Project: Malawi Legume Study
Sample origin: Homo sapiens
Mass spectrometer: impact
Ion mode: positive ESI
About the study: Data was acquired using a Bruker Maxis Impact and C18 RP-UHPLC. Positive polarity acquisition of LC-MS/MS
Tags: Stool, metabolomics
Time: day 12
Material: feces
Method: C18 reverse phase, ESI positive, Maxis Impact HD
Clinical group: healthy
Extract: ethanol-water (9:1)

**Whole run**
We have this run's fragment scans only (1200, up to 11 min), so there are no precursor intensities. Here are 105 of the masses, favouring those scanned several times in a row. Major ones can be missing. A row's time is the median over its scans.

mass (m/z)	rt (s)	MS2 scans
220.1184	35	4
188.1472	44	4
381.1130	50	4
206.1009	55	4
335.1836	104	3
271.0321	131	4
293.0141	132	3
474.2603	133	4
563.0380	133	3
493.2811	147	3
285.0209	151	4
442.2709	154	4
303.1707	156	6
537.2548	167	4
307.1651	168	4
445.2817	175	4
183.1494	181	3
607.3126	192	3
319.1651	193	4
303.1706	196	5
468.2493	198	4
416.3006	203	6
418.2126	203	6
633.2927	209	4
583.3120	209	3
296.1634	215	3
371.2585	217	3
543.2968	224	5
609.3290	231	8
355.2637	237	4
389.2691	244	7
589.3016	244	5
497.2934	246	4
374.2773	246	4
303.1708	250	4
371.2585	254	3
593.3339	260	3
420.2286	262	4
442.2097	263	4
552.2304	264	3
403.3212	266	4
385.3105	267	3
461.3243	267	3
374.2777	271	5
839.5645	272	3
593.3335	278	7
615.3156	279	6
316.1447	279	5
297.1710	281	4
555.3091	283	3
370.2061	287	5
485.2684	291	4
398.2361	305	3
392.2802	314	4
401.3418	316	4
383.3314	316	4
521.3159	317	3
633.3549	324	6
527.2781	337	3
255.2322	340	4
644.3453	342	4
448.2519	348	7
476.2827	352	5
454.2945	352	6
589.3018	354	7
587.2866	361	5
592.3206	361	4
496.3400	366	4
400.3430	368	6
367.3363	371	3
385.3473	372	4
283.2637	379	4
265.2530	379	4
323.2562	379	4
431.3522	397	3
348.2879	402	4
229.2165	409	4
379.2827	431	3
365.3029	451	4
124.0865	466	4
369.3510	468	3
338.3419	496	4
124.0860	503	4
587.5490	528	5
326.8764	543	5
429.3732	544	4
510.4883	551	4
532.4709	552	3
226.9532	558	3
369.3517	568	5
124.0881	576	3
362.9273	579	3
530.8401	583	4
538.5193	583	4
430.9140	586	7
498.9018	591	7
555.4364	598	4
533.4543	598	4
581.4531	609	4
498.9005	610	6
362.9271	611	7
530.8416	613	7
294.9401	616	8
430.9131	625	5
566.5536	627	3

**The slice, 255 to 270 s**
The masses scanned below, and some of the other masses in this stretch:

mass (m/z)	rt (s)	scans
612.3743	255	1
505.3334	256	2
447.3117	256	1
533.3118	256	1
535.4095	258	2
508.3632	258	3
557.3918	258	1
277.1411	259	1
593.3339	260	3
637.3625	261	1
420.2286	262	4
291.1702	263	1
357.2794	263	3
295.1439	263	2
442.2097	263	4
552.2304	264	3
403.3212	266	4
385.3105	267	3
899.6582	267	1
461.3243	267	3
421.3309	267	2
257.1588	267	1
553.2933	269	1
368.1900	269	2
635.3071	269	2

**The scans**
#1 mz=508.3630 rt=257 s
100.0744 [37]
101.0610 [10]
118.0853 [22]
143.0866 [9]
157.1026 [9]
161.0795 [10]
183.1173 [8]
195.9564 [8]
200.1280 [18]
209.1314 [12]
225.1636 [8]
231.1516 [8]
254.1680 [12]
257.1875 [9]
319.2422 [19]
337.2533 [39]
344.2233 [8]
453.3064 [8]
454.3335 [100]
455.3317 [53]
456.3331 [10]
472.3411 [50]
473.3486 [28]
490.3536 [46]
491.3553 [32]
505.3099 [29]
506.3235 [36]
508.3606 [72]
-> Composition C29H50NO6+; not identified further. Likely class: Steroids and steroid derivatives.
Peaks: m/z 101.0610 C5H9O2+; m/z 118.0853 C5H12NO2+; m/z 143.0866 C11H11+; m/z 157.1026 C12H13+; m/z 183.1173 C14H15+; m/z 200.1280 C10H18NO3+; m/z 209.1314 C16H17+; m/z 225.1636 C17H21+; m/z 454.3335 C29H44NO3+; m/z 472.3411 C29H46NO4+; m/z 490.3536 C29H48NO5+; m/z 508.3606 C29H50NO6+ (precursor)

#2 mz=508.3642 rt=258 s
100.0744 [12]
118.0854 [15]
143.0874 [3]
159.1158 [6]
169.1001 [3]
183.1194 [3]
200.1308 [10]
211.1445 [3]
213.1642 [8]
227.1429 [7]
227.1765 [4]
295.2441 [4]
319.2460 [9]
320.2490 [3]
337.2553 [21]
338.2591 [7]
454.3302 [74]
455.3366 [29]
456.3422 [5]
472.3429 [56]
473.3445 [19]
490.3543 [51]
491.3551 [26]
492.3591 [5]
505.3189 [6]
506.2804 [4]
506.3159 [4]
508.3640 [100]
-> [M+H]+ of C29H49NO6; a weak lead is Val-CA, CC(C)C(NC(=O)CCC(C)C1CCC2C3C(O)CC4CC(O)CCC4(C)C3CC(O)C12C)C(=O)O or something close to it. Likely class: Steroids and steroid derivatives.
Peaks: m/z 118.0854 C5H12NO2+; m/z 159.1158 C12H15+; m/z 169.1001 C13H13+; m/z 213.1642 C16H21+; m/z 227.1429 C16H19O+; m/z 319.2460 C17H35O5+; m/z 454.3302 C29H44NO3+; m/z 455.3366 C26H47O6+; m/z 472.3429 C29H46NO4+; m/z 490.3543 C29H48NO5+; m/z 508.3640 C29H50NO6+ (precursor)

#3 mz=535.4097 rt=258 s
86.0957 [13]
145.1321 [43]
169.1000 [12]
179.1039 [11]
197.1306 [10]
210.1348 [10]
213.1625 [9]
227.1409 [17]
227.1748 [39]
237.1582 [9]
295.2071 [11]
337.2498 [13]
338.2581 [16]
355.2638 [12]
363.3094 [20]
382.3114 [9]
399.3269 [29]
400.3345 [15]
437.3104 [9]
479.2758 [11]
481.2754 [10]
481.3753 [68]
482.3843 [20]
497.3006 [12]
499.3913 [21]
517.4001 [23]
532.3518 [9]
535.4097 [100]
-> Ion formula probably C31H55N2O5+. Likely class: Steroids and steroid derivatives.
Peaks: m/z 86.0957 C5H12N+; m/z 169.1000 C13H13+; m/z 179.1039 C6H15N2O4+; m/z 210.1348 C8H20NO5+; m/z 213.1625 C16H21+; m/z 227.1409 C11H19N2O3+; m/z 227.1748 C12H23N2O2+; m/z 237.1582 C13H21N2O2+; m/z 337.2498 C19H33N2O3+; m/z 363.3094 C20H43O5+; m/z 399.3269 C27H43O2+; m/z 482.3843 C28H52NO5+; m/z 499.3913 C31H51N2O3+; m/z 517.4001 C31H53N2O4+; m/z 535.4097 C31H55N2O5+ (precursor)

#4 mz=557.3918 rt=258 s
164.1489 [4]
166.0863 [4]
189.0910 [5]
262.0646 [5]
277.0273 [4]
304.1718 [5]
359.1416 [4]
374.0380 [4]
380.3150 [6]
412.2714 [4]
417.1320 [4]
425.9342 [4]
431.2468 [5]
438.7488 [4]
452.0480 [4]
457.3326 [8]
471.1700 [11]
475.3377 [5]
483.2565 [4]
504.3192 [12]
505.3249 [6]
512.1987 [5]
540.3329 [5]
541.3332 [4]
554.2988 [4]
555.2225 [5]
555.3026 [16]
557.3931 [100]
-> Ion formula probably C31H54N2NaO5+. Another ion of the same compound would help confirm this.

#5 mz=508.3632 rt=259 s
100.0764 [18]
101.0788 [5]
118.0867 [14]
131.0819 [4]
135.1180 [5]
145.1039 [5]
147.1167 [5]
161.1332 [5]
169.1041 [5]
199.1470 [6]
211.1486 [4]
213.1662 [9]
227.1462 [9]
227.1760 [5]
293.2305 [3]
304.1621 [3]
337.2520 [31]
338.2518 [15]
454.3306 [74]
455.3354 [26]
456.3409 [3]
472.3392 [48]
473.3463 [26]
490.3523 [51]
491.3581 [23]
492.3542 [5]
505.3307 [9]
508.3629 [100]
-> [M+H]+ of C29H49NO6; a weak lead is Val-CA, CC(C)C(NC(=O)CCC(C)C1CCC2C3C(O)CC4CC(O)CCC4(C)C3CC(O)C12C)C(=O)O or something close to it. Likely class: Steroids and steroid derivatives.
Peaks: m/z 100.0764 C5H10NO+; m/z 118.0867 C5H12NO2+; m/z 135.1180 C10H15+; m/z 147.1167 C11H15+; m/z 161.1332 C12H17+; m/z 199.1470 C15H19+; m/z 211.1486 C16H19+; m/z 293.2305 C15H33O5+; m/z 338.2518 C16H36NO6+; m/z 454.3306 C29H44NO3+; m/z 472.3392 C29H46NO4+; m/z 490.3523 C29H48NO5+; m/z 508.3629 C29H50NO6+ (precursor)

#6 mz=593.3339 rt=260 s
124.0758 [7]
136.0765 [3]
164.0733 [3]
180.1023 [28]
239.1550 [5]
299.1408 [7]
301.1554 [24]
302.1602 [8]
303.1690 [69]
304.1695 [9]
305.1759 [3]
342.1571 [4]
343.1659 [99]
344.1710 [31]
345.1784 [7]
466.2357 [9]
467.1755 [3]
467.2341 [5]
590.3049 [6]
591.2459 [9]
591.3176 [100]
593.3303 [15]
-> Composition C33H45N4O6+; not identified further. Likely class: Tetrapyrroles and derivatives.
Peaks: m/z 124.0758 C7H10NO+; m/z 180.1023 C10H14NO2+; m/z 239.1550 C16H19N2+; m/z 301.1554 C17H21N2O3+; m/z 303.1690 C17H23N2O3+; m/z 343.1659 C19H23N2O4+; m/z 467.2341 C30H31N2O3+; m/z 593.3303 C33H45N4O6+ (precursor)

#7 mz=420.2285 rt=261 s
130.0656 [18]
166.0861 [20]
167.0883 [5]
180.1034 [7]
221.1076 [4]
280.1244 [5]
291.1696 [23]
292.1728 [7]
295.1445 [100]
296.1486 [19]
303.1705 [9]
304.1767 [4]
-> Ion formula probably C25H30N3O3+.
Peaks: m/z 130.0656 C9H8N+; m/z 166.0861 C9H12NO2+; m/z 180.1034 C10H14NO2+; m/z 291.1696 C16H23N2O3+; m/z 295.1445 C18H19N2O2+; m/z 303.1705 C17H23N2O3+

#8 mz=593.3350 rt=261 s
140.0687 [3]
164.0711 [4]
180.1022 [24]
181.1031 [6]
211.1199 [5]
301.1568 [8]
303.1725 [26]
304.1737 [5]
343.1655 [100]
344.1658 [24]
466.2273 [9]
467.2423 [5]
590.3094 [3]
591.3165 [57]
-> Tentatively Urobilinogen, CCC1=C(C)C(Cc2[nH]c(Cc3[nH]c(CC4NC(=O)C(C)=C4CC)c(C)c3CCC(=O)O)c(CCC(=O)O)c2C)NC1=O (C33H44N4O6, [M+H]+). Likely class: Tetrapyrroles and derivatives.
Peaks: m/z 180.1022 C10H14NO2+; m/z 211.1199 C9H15N4O2+; m/z 343.1655 C19H23N2O4+; m/z 344.1658 C23H22NO2+; m/z 467.2423 C28H35O6+
Structure candidates for C33H44N4O6 [M+H]+, most likely first: 0.61 Urobilinogen, CCC1=C(C)C(Cc2[nH]c(Cc3[nH]c(CC4NC(=O)C(C)=C4CC)c(C)c3CCC(=O)O)c(CCC(=O)O)c2C)NC1=O; 0.05 CCC1=C(C)C(Cc2[nH]c(Cc3[nH]c(CC4NC(=O)C(CC)=C4C)c(C)c3CCC(=O)O)c(CCC(=O)O)c2C)NC1=O; 0.34 none of these

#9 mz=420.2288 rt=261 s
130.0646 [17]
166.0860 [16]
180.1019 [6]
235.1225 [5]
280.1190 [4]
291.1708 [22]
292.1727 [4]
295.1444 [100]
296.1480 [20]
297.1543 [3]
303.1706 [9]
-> Ion formula probably C25H30N3O3+.
Peaks: m/z 130.0646 C9H8N+; m/z 166.0860 C9H12NO2+; m/z 180.1019 C10H14NO2+; m/z 235.1225 C16H15N2+; m/z 291.1708 C16H23N2O3+; m/z 295.1444 C18H19N2O2+; m/z 303.1706 C17H23N2O3+

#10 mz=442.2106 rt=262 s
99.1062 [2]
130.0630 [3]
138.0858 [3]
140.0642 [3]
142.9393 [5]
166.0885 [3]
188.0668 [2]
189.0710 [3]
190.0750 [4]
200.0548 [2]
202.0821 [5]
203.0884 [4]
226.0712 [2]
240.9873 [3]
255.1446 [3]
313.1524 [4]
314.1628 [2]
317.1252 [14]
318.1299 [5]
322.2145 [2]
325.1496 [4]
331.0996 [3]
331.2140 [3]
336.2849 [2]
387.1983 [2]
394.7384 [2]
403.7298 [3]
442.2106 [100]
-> Ion formula probably C25H29N3NaO3+. Another ion of the same compound would help confirm this.

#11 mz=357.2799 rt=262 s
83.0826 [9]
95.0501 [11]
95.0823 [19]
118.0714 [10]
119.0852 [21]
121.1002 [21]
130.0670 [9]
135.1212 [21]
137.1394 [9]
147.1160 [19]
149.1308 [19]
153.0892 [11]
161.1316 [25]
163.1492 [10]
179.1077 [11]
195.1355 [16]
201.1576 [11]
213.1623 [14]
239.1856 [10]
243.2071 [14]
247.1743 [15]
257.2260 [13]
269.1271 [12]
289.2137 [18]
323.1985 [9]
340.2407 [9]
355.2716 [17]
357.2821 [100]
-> Ion formula probably C24H37O2+.

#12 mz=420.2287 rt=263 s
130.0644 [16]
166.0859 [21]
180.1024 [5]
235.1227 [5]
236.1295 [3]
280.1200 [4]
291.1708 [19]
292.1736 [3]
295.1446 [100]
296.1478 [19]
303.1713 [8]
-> Ion formula probably C25H30N3O3+.
Peaks: m/z 130.0644 C9H8N+; m/z 166.0859 C9H12NO2+; m/z 180.1024 C10H14NO2+; m/z 235.1227 C16H15N2+; m/z 291.1708 C16H23N2O3+; m/z 295.1446 C18H19N2O2+; m/z 303.1713 C17H23N2O3+

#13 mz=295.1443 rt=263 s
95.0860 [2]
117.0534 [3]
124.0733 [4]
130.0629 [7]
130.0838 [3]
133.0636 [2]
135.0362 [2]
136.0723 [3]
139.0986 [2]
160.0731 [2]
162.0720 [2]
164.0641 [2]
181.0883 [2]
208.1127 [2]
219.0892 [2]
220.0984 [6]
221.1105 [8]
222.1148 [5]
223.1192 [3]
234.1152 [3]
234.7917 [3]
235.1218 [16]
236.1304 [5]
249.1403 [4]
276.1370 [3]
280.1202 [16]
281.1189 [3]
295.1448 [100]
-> Ion formula probably C18H19N2O2+.

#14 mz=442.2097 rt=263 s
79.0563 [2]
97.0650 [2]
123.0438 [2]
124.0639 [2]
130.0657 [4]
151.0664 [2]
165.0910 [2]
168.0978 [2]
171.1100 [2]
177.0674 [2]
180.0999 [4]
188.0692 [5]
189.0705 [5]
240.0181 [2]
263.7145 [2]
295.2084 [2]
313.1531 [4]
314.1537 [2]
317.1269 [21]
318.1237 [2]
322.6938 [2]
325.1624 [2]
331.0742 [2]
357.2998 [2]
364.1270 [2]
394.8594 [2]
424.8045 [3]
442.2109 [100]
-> Ion formula probably C25H29N3NaO3+. Another ion of the same compound would help confirm this.
Peaks: m/z 97.0650 C6H9O+; m/z 123.0438 C7H7O2+; m/z 130.0657 C9H8N+; m/z 165.0910 C10H13O2+; m/z 171.1100 C6H16N2NaO2+; m/z 180.0999 C8H15NNaO2+; m/z 188.0692 C9H11NNaO2+; m/z 189.0705 C15H9+; m/z 442.2109 C25H29N3NaO3+ (precursor)

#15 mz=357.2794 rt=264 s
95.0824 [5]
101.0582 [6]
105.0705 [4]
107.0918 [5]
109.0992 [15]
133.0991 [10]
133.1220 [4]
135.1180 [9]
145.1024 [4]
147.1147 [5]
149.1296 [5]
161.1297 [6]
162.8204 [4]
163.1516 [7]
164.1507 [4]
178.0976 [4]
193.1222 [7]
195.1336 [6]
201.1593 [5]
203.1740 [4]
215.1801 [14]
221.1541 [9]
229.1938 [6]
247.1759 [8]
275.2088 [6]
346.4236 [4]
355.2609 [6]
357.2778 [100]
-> Ion formula probably C24H37O2+.

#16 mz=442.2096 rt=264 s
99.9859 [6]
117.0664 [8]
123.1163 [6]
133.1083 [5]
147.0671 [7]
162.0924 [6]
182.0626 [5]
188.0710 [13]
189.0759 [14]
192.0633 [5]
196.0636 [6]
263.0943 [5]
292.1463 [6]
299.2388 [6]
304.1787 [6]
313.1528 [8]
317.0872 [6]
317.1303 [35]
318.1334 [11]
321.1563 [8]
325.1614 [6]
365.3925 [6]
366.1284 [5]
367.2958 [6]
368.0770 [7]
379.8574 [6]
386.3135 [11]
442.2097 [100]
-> Ion formula probably C25H29N3NaO3+. Another ion of the same compound would help confirm this.
Peaks: m/z 123.1163 C9H15+; m/z 162.0924 C10H12NO+; m/z 188.0710 C11H10NO2+; m/z 192.0633 C8H11NNaO3+; m/z 321.1563 C18H22N2NaO2+; m/z 325.1614 C24H21O+; m/z 442.2097 C25H29N3NaO3+ (precursor)

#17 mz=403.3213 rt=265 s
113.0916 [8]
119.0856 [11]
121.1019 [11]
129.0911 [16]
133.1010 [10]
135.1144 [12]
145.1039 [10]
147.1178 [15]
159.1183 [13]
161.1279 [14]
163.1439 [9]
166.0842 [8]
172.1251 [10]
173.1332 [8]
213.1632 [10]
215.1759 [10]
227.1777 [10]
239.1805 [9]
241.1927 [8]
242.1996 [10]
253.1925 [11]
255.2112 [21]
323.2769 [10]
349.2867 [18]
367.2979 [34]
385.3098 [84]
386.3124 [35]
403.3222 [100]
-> [M+H-2H2O]+ of C26H46O5; a weak lead is CC(CCC(O)CCO)C1CCC2C3C(O)CC4CC(O)CCC4(C)C3CC(O)C12C or something close to it. Likely class: Steroids and steroid derivatives.
Peaks: m/z 119.0856 C9H11+; m/z 121.1019 C9H13+; m/z 129.0911 C7H13O2+; m/z 133.1010 C10H13+; m/z 147.1178 C11H15+; m/z 173.1332 C13H17+; m/z 213.1632 C16H21+; m/z 255.2112 C19H27+; m/z 349.2867 C26H37+; m/z 367.2979 C26H39O+; m/z 385.3098 C26H41O2+; m/z 403.3222 C26H43O3+ (precursor)

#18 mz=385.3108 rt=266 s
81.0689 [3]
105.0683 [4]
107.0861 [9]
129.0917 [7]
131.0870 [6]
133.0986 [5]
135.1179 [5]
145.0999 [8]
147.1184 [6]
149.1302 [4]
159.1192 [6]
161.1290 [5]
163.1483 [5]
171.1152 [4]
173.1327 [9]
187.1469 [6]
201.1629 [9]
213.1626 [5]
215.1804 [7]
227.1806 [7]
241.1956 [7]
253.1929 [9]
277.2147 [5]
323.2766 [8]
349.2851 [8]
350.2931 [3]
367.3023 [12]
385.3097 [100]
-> Ion formula probably C26H41O2+.

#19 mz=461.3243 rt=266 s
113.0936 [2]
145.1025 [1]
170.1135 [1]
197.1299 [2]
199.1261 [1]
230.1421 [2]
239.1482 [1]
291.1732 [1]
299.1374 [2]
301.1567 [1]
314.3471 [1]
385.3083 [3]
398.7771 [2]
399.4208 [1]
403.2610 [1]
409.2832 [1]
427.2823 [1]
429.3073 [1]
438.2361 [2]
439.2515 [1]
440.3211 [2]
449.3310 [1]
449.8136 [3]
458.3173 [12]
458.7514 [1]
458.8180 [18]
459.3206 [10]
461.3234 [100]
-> Ion formula probably C28H45O5+. A better scan would help confirm this.

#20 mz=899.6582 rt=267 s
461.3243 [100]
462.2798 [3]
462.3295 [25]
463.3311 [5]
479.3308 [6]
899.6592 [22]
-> Elutes with scan 17, and the two masses fit one molecule, C26H46O5, as [M+H-2H2O]+ there and [2M+Na]+ here. That would make the ion C52H92NaO10+.

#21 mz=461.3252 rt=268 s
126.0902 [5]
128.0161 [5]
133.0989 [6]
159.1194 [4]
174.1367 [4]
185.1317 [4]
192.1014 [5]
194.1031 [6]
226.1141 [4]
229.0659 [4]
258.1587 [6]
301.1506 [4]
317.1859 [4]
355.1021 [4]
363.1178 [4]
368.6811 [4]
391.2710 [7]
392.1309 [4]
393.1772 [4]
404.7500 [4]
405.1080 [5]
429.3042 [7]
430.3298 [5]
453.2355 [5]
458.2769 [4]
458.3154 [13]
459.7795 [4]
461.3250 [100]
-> Ion formula probably C28H45O5+. A better scan would help confirm this.

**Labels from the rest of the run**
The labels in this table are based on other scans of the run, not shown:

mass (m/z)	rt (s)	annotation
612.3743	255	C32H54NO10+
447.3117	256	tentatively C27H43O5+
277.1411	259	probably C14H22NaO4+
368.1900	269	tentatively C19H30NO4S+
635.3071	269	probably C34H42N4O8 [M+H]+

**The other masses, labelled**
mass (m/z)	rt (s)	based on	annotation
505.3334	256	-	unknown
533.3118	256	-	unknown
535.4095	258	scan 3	tentatively C31H55N2O5+
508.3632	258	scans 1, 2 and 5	tentatively Val-CA or an isomer, C29H49NO6 [M+H]+
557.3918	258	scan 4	tentatively C31H54N2NaO5+
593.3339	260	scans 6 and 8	tentatively Urobilinogen, C33H44N4O6 [M+H]+
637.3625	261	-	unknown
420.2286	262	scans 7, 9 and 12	tentatively C25H30N3O3+
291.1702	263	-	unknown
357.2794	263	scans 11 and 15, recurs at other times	tentatively C24H37O2+ (perhaps background, or a peak's tail)
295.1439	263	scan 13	tentatively C18H19N2O2+
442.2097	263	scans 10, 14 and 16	tentatively C25H29N3NaO3+
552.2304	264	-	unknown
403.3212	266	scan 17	tentatively CC(CCC(O)CCO)C1CCC2C3C(O)CC4CC(O)CCC4(C)C3CC(O)C12C or an isomer, C26H46O5 [M+H-2H2O]+
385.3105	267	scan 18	tentatively C26H41O2+
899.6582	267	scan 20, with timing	probably [2M+Na]+ of the molecule that gives 403.3212 (C26H46O5)
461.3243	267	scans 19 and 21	tentatively C28H45O5+
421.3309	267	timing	probably [M+H-H2O]+ of the molecule that gives 403.3212 (C26H46O5)
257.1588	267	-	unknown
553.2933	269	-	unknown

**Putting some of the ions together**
- At 266 s, 3 masses probably come from one molecule, tentatively CC(CCC(O)CCO)C1CCC2C3C(O)CC4CC(O)CCC4(C)C3CC(O)C12C or an isomer (C26H46O5): 403.3212 [M+H-2H2O]+, 421.3309 [M+H-H2O]+ and 899.6582 [2M+Na]+.